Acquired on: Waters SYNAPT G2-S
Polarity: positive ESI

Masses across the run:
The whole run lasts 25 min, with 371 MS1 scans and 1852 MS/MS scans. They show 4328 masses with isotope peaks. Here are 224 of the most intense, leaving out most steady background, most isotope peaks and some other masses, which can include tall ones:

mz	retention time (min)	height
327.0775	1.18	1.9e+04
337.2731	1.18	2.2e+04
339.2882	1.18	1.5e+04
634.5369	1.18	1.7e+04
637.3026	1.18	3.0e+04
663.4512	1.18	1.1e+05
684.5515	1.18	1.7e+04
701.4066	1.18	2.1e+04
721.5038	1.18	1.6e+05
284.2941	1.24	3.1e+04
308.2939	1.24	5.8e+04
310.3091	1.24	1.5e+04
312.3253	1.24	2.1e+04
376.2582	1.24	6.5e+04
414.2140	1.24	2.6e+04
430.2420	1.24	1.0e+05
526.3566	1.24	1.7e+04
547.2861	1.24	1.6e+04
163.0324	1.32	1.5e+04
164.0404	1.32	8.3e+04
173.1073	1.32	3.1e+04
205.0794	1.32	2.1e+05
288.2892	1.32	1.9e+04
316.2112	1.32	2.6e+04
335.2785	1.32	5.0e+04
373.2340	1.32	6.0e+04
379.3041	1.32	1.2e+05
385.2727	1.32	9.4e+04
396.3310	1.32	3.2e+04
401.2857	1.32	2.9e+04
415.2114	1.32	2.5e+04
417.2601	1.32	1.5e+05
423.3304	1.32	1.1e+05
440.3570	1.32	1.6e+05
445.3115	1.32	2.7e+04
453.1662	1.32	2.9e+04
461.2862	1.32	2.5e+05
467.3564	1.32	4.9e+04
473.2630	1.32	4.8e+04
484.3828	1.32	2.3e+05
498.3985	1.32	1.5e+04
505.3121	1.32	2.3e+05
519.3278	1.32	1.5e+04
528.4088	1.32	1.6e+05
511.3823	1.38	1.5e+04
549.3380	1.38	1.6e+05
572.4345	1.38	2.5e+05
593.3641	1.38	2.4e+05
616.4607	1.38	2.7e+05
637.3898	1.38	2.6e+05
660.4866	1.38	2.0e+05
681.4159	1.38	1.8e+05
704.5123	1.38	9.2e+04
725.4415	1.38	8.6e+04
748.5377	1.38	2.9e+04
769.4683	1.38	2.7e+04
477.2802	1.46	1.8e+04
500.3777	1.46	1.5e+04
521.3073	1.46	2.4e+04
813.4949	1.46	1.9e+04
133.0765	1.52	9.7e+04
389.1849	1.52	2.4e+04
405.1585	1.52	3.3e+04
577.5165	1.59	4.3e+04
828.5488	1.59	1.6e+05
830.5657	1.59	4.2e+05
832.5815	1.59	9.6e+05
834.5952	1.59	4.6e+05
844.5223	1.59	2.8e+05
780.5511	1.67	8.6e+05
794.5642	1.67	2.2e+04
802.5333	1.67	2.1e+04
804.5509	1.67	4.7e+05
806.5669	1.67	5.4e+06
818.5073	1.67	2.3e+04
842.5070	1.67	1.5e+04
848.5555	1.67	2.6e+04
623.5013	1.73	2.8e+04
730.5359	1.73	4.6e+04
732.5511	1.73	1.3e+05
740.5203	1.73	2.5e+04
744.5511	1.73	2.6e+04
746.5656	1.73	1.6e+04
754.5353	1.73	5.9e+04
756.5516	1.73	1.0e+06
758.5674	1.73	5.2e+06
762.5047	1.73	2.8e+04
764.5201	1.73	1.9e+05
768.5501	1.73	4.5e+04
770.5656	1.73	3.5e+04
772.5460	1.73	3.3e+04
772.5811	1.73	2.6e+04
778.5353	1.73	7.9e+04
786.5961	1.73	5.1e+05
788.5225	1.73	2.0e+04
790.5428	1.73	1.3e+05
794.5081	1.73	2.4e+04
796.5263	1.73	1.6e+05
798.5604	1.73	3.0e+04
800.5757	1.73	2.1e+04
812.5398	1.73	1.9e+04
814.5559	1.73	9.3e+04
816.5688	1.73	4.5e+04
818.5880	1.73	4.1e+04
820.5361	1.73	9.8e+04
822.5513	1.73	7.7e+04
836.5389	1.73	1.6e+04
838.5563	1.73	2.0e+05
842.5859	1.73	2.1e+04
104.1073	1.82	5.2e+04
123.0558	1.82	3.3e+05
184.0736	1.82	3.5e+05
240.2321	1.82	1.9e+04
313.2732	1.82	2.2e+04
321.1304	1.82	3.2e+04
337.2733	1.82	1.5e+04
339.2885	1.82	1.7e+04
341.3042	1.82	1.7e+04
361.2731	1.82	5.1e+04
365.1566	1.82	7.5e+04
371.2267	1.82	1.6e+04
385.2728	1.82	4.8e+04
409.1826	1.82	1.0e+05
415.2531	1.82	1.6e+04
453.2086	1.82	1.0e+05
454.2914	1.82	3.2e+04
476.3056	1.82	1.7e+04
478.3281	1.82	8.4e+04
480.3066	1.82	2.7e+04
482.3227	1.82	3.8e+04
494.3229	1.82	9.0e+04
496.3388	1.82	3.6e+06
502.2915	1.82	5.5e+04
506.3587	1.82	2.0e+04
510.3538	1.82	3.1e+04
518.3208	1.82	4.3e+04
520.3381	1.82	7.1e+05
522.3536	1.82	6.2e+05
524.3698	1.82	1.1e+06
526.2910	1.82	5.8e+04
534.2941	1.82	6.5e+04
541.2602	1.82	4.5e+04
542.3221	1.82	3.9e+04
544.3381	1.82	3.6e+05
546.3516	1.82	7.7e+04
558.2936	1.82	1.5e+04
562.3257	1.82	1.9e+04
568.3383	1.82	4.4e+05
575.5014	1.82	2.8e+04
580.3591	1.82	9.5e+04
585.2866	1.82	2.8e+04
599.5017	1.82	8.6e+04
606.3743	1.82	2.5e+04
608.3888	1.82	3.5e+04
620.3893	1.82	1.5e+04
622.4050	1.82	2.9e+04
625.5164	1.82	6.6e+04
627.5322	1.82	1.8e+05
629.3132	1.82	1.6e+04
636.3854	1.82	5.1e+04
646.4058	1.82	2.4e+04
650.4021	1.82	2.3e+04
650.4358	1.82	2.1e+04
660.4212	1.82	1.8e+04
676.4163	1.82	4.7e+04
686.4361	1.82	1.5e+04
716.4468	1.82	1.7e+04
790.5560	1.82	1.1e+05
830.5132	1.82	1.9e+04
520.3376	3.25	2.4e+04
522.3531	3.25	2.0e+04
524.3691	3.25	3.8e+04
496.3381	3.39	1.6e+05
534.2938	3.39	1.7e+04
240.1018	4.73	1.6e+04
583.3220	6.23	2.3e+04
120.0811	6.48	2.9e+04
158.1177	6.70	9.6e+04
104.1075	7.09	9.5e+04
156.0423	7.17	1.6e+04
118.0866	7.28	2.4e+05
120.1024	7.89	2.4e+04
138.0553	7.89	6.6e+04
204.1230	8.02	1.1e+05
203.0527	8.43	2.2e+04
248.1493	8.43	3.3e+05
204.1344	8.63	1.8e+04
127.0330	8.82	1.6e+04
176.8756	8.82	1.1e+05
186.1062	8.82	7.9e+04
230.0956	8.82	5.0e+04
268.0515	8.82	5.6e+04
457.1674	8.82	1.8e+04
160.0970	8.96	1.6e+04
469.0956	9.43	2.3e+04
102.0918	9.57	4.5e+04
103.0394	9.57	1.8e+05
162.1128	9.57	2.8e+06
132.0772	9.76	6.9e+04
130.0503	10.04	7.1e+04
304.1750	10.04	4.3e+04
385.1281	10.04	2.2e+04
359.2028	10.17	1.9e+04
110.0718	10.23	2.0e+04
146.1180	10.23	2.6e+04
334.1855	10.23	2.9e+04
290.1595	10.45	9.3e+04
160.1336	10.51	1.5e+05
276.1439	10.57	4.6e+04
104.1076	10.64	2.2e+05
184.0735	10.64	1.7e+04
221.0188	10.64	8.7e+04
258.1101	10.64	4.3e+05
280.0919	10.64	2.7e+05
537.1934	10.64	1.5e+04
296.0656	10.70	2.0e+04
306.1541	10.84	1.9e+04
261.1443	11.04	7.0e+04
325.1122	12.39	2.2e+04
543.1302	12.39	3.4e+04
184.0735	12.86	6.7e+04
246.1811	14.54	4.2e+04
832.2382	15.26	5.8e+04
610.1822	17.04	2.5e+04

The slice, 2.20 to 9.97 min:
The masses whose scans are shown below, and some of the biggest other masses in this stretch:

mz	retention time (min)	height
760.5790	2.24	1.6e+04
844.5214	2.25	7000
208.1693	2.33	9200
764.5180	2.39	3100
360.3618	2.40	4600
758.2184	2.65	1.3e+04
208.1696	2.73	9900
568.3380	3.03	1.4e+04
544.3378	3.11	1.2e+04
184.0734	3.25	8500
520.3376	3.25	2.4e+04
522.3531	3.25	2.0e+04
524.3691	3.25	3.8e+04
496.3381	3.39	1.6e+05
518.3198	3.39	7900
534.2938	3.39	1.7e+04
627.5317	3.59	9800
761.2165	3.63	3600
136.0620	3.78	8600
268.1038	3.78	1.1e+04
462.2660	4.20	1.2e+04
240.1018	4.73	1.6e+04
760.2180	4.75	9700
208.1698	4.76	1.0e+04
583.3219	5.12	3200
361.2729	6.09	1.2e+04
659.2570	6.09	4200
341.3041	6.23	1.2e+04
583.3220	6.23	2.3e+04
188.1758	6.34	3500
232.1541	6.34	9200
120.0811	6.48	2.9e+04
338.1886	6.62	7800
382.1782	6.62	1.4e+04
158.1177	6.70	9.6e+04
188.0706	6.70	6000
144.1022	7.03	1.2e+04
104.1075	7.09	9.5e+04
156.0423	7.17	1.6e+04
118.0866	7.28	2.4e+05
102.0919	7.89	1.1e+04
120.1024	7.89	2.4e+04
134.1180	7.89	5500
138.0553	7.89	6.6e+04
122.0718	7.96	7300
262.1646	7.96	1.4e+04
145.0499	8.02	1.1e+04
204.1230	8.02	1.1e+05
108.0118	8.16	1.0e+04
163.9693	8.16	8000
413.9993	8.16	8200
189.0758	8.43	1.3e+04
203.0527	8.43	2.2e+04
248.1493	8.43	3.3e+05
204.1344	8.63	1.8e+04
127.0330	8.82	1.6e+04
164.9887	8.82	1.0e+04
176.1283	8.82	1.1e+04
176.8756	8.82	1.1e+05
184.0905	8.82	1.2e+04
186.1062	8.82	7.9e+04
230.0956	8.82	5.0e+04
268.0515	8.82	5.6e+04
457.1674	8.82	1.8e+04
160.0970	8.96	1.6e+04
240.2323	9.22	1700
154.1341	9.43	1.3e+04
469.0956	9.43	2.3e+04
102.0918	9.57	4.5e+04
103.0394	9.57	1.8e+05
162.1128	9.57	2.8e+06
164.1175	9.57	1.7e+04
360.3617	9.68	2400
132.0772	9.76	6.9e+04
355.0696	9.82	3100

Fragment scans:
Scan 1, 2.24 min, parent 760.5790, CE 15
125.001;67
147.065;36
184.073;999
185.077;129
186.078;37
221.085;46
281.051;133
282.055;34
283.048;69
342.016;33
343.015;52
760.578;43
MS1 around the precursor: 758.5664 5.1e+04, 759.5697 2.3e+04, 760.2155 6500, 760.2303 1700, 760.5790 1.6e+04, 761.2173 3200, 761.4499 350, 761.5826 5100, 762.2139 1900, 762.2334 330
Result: Probably PC 34:2, C42H80NO8P, as [M+H]+. The selected precursor is its M+2 isotope peak. Estimated probability 0.72.

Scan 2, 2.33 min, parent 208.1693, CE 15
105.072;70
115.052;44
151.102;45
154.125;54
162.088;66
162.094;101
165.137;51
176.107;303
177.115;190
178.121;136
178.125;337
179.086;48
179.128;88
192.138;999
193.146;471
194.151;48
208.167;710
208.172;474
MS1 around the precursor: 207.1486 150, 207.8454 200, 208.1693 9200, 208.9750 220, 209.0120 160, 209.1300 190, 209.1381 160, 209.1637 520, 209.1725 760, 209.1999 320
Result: Ion C13H22NO+, likely [M+H]+ of C13H21NO; structure open. This scan alone may not settle the call. Estimated probability 0.80.
Annotated peaks: 192.138: C12H18NO+ (CH4 lost); 193.146: C12H19NO+•; 208.172: precursor

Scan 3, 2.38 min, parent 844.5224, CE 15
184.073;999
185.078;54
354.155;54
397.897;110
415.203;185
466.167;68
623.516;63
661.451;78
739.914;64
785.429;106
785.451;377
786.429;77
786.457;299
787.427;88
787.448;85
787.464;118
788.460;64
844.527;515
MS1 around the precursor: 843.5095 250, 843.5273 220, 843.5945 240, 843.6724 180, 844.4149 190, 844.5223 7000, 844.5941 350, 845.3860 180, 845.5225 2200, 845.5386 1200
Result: Probably PC 38:6, C46H80NO8P, as [M+K]+. This ion alone may not settle the call. Estimated probability 0.77.
Annotated peaks: 785.451: C43H71KO8P+ (C3H9N lost); 786.457: C43H72KO8P+•; 788.460: C42H72KNO8P+ (C4H8 lost); 844.527: precursor

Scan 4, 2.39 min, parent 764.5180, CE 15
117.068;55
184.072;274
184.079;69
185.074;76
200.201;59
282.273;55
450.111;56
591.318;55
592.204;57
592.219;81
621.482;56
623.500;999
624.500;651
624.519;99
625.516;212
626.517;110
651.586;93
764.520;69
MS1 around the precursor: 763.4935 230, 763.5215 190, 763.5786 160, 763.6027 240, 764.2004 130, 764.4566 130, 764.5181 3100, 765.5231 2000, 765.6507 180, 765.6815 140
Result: Ion formula probably C43H75NO8P+. Estimated probability 0.74.
Annotated peaks: 184.072: C5H15NO4P+; 200.201: C12H26NO+; 764.520: precursor

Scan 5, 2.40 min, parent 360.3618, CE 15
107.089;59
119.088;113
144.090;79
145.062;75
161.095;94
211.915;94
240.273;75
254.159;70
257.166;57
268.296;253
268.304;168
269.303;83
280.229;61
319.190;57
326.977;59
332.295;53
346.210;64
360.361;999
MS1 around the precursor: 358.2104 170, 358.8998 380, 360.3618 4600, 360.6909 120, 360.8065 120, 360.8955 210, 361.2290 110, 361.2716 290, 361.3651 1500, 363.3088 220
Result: Ion formula probably C25H46N+. This scan alone may not settle the call.

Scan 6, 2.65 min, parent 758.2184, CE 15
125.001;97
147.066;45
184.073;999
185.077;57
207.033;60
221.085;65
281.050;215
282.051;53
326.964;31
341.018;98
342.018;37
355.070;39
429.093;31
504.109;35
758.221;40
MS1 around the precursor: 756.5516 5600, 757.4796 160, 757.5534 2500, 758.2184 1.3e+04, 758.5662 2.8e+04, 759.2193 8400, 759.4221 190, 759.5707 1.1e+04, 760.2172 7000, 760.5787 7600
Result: Reads as siloxane background ion. This scan alone may not settle the call. Estimated probability 0.93. The spectrum may be mixed.

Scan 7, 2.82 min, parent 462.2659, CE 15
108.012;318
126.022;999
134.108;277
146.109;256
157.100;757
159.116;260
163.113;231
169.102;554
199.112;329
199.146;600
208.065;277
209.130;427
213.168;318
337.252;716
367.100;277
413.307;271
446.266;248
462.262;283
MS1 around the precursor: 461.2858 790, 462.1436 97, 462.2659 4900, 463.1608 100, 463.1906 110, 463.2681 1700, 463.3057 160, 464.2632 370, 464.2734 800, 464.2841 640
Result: Ion formula probably C26H40NO4S+. Estimated probability 0.82.
Annotated peaks: 108.012: C2H6NO2S+; 126.022: C2H8NO3S+; 134.108: C10H14+•; 146.109: C11H14+•; 157.100: C12H13+; 169.102: C13H13+; 199.112: C14H15O+; 208.065: C7H14NO4S+; 213.168: C13H25S+; 337.252: C24H33O+

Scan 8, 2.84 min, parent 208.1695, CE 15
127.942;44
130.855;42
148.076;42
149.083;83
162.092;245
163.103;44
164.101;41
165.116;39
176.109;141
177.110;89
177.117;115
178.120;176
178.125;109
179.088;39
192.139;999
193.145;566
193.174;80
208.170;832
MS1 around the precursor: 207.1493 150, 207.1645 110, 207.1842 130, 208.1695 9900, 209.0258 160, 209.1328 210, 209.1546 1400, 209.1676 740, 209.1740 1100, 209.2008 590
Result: Ion C13H22NO+, likely [M+H]+ of C13H21NO; structure open. This scan alone may not settle the call. Estimated probability 0.71.
Annotated peaks: 192.139: C12H18NO+ (CH4 lost); 193.145: C12H19NO+•; 208.170: precursor

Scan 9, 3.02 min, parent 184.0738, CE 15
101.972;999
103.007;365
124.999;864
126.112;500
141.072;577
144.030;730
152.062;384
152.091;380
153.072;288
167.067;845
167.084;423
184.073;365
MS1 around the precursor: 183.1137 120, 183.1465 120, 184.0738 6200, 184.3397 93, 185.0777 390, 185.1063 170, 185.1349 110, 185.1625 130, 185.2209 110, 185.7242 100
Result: Ion formula probably C5H15NO4P+. This scan alone may not settle the call. Some main peaks are unassigned, so the spectrum may be mixed.

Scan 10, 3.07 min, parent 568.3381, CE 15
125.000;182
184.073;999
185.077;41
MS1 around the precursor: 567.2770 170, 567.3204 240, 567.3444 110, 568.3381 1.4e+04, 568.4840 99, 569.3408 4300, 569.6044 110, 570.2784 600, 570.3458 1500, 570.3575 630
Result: Composition C30H51NO7P+; not identified further. Estimated probability 0.99. Class: Glycerophospholipids.
Annotated peaks: 125.000: C2H6O4P+; 184.073: C5H15NO4P+

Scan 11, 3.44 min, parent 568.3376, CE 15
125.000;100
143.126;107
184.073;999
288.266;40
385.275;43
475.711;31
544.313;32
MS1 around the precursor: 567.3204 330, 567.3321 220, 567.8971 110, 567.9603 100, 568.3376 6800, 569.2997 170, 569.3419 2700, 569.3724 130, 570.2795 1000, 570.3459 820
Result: Ion C30H51NO7P+, likely [M+H]+ of C30H50NO7P; structure open. Estimated probability 0.82.
Annotated peaks: 125.000: C2H6O4P+; 184.073: C5H15NO4P+

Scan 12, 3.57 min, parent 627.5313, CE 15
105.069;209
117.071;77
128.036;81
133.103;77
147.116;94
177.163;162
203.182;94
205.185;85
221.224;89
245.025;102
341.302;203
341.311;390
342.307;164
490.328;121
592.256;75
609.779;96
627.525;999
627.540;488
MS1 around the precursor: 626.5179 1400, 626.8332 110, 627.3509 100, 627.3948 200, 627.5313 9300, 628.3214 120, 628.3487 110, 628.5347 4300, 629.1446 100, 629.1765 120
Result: Low-mass fragments fit 133.103 C10H13+, 117.071 C9H9+, 105.069 C8H9+.

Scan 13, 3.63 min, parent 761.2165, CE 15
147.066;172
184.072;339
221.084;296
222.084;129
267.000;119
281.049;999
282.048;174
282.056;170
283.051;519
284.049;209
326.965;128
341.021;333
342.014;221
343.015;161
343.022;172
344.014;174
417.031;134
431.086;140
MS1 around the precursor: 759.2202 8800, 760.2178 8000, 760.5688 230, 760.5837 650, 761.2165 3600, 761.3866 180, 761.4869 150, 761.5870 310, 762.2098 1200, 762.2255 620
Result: Reads as siloxane background ion. Estimated probability 0.95.

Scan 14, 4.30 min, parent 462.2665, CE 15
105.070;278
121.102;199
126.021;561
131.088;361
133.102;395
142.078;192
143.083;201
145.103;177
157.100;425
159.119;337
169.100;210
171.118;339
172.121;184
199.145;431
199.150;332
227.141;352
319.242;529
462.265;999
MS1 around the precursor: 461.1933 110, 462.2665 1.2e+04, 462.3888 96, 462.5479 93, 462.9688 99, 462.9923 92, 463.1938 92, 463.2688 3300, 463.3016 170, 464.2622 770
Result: Ion formula probably C26H40NO4S+. This scan alone may not settle the call.

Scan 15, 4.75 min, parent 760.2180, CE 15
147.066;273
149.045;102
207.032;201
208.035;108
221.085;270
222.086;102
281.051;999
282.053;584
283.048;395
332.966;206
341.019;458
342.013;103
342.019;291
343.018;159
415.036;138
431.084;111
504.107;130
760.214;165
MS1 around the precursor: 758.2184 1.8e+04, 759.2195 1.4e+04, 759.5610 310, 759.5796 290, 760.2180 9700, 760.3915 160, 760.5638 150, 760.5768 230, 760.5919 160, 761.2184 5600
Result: Reads as siloxane background ion. Estimated probability 0.95.

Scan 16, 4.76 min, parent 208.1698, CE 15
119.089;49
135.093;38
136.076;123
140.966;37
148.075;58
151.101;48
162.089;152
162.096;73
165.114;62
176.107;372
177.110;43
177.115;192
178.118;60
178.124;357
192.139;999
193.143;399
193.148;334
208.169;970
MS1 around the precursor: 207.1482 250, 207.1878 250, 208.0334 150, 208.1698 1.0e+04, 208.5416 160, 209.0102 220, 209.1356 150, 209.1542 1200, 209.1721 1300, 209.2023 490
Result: Ion formula probably C13H22NO+.

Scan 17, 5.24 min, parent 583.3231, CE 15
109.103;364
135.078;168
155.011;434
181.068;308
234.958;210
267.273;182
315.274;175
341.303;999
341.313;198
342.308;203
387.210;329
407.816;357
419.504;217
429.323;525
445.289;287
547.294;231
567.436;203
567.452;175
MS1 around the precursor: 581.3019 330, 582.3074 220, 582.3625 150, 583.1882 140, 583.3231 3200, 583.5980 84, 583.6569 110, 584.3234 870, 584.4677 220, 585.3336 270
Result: Ion formula probably C27H52O11P+. Some main peaks are unassigned, so the spectrum may be mixed.

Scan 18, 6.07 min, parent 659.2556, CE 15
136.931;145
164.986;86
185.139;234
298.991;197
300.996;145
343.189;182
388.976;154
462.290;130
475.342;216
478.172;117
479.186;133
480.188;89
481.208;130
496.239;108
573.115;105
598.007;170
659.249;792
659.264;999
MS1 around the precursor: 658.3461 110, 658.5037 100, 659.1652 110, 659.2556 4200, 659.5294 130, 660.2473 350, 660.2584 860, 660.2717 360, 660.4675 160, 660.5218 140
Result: Ion formula probably C29H49KO12P+. This ion alone may not settle the call.

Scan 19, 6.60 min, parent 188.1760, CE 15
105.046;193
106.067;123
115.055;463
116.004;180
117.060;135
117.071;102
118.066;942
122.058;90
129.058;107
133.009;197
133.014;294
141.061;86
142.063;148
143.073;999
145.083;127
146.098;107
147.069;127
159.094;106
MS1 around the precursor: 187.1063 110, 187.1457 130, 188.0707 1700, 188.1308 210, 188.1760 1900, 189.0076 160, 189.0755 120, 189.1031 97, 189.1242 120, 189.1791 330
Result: Ion formula probably C9H22N3O+. This ion alone may not settle the call. Some main peaks are unassigned, so the spectrum may be mixed. The spectrum may be mixed.

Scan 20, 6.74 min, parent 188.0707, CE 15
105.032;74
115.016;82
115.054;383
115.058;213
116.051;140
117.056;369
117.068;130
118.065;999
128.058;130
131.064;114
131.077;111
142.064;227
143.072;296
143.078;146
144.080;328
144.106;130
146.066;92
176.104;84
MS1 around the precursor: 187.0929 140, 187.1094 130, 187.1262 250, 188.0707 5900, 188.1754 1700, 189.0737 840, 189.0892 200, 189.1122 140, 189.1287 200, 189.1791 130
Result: Composition C11H10NO2+; not identified further. Estimated probability 0.99.
Annotated peaks: 105.032: C7H5O+ (C4H5NO lost); 115.054: C9H7+ (C2H3NO2 lost); 118.065: C8H8N+ (C3H2O2 lost); 142.064: C10H8N+ (CH2O2 lost); 143.072: C10H9N+•

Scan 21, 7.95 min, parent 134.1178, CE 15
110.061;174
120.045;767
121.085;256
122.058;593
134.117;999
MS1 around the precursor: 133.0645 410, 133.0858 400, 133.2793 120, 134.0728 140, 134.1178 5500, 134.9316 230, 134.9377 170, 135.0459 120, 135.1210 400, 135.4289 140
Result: Ion formula probably C6H16NO2+. This scan alone may not settle the call. Some main peaks are unassigned, so the spectrum may be mixed.

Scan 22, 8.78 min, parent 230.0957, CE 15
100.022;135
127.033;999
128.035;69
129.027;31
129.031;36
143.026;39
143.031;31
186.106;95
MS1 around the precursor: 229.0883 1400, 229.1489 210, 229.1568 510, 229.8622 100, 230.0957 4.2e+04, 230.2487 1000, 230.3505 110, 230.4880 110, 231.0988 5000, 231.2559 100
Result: Ion formula probably C9H16N3O2S+. The call may need more than this one scan. Estimated probability 0.62.
Annotated peaks: 100.022: C4H6NS+; 127.033: C5H7N2S+; 186.106: C8H16N3S+ (CO2 lost)

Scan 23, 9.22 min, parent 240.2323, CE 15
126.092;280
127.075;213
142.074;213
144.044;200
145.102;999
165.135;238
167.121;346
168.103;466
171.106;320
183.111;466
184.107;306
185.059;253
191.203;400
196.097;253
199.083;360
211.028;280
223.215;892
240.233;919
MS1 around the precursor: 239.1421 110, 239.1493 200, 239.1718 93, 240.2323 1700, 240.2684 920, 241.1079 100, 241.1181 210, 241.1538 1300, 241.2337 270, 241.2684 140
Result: Unassigned. The spectrum may be mixed.

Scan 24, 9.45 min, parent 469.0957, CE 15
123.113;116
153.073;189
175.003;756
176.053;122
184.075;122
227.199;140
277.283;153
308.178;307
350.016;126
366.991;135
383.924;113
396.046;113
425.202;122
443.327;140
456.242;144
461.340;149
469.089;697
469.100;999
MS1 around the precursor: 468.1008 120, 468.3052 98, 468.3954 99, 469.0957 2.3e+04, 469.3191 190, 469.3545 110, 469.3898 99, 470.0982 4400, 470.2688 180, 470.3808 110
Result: Reads as inorganic or metal-containing ion. This scan alone may not settle the call. Estimated probability 0.77.

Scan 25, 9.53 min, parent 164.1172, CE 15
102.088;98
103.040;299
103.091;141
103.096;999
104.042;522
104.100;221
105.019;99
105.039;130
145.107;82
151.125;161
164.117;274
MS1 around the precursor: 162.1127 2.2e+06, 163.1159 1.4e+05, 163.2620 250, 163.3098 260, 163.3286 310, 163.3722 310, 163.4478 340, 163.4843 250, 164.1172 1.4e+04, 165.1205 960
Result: Unassigned.

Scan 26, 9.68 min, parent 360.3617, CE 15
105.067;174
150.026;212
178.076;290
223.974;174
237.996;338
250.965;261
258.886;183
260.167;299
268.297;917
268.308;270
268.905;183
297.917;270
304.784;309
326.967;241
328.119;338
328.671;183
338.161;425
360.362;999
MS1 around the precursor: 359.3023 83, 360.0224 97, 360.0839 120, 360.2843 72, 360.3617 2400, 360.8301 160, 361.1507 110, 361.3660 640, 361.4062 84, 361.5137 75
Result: Ion formula probably C25H46N+. Some main peaks are unassigned, so the spectrum may be mixed.

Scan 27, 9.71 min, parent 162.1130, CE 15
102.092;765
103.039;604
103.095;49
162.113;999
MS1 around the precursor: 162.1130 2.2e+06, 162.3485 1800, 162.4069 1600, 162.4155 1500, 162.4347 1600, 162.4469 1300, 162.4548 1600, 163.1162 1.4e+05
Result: Composition C7H16NO3+; not identified further. Estimated probability 1.00. Class: Organonitrogen compounds.
Annotated peaks: 102.092: C5H12NO+ (C2H4O2 lost); 103.039: C4H7O3+ (C3H9N lost); 162.113: precursor

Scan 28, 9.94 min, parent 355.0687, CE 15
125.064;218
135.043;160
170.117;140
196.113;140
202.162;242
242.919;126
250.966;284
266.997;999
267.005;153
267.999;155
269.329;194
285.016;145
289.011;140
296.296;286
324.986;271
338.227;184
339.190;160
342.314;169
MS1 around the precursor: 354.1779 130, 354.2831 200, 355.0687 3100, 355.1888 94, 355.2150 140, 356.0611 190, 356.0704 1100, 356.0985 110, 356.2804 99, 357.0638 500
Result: Unassigned.

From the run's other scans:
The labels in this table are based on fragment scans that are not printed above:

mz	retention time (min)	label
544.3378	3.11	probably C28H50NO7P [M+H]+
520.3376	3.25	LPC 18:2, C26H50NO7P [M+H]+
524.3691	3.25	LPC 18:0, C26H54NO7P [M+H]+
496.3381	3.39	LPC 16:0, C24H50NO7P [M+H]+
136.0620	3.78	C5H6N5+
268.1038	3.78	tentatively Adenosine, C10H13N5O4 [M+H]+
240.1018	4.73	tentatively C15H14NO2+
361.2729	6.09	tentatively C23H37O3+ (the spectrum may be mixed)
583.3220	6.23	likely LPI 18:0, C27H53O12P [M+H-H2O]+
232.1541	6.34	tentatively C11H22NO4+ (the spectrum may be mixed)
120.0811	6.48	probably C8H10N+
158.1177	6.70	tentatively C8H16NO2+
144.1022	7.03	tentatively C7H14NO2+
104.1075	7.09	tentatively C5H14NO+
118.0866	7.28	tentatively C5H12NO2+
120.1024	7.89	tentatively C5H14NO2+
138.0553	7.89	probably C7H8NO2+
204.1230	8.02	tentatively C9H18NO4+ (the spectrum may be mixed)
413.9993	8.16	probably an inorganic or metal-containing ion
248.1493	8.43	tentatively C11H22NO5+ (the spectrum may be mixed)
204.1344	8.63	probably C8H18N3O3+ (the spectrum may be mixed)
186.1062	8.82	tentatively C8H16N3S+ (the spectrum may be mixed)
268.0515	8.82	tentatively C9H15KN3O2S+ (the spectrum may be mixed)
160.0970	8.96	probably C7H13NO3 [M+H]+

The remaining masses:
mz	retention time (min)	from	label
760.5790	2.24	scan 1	perhaps an isotope peak of C42H81NO8P+
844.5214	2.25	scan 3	likely PC 38:6, C46H80NO8P [M+K]+
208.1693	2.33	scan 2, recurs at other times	probably C13H21NO [M+H]+ (perhaps background, or a peak's tail)
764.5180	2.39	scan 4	tentatively C43H75NO8P+
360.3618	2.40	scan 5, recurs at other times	tentatively C25H46N+ (perhaps background, or a peak's tail)
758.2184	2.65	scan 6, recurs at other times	probably a siloxane background ion (perhaps background, or a peak's tail)
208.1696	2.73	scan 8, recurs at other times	probably C13H21NO [M+H]+ (perhaps background, or a peak's tail)
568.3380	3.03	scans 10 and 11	probably C30H50NO7P [M+H]+
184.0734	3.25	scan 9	tentatively C5H15NO4P+ (the spectrum may be mixed)
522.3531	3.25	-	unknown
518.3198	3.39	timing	probably [M+Na]+ of the molecule that gives 496.3381 (LPC 16:0)
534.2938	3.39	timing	probably [M+K]+ of the molecule that gives 496.3381 (LPC 16:0)
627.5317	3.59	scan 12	unknown
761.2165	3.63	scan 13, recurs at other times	probably a siloxane background ion (perhaps background, or a peak's tail)
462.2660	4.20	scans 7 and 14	tentatively C26H40NO4S+
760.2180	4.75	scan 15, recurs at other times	probably a siloxane background ion (perhaps background, or a peak's tail)
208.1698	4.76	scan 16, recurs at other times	tentatively C13H22NO+ (perhaps background, or a peak's tail)
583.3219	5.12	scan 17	tentatively C27H52O11P+ (the spectrum may be mixed)
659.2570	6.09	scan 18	tentatively C29H49KO12P+
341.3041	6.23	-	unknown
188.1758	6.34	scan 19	tentatively C9H22N3O+ (the spectrum may be mixed)
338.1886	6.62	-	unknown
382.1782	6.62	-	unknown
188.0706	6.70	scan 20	C11H10NO2+
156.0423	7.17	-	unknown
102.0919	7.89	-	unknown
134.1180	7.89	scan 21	tentatively C6H16NO2+ (the spectrum may be mixed)
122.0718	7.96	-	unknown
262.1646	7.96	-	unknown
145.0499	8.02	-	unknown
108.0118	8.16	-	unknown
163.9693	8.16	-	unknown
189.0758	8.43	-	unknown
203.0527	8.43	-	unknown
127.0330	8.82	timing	probably an in-source fragment of the molecule that gives 230.0956 (tentatively C9H16N3O2S+)
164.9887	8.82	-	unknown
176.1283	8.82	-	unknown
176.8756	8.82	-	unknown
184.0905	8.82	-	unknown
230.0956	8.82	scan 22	tentatively C9H16N3O2S+
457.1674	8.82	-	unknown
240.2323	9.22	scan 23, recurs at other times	unknown (perhaps background, or a peak's tail)
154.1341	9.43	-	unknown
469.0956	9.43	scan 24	probably an inorganic or metal-containing ion
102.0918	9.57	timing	probably an in-source fragment of the molecule that gives 162.1128 (C7H16NO3+)
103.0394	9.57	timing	probably an in-source fragment of the molecule that gives 162.1128 (C7H16NO3+)
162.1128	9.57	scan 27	C7H16NO3+
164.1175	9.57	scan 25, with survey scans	probably an isotope peak of 162.1128
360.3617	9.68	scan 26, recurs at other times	tentatively C25H46N+ (the spectrum may be mixed) (perhaps background, or a peak's tail)
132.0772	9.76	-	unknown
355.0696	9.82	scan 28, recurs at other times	unknown (perhaps background, or a peak's tail)

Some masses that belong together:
- At 3.39 min, 3 masses probably come from one molecule, LPC 16:0 (C24H50NO7P): 496.3381 [M+H]+, 518.3198 [M+Na]+ and 534.2938 [M+K]+.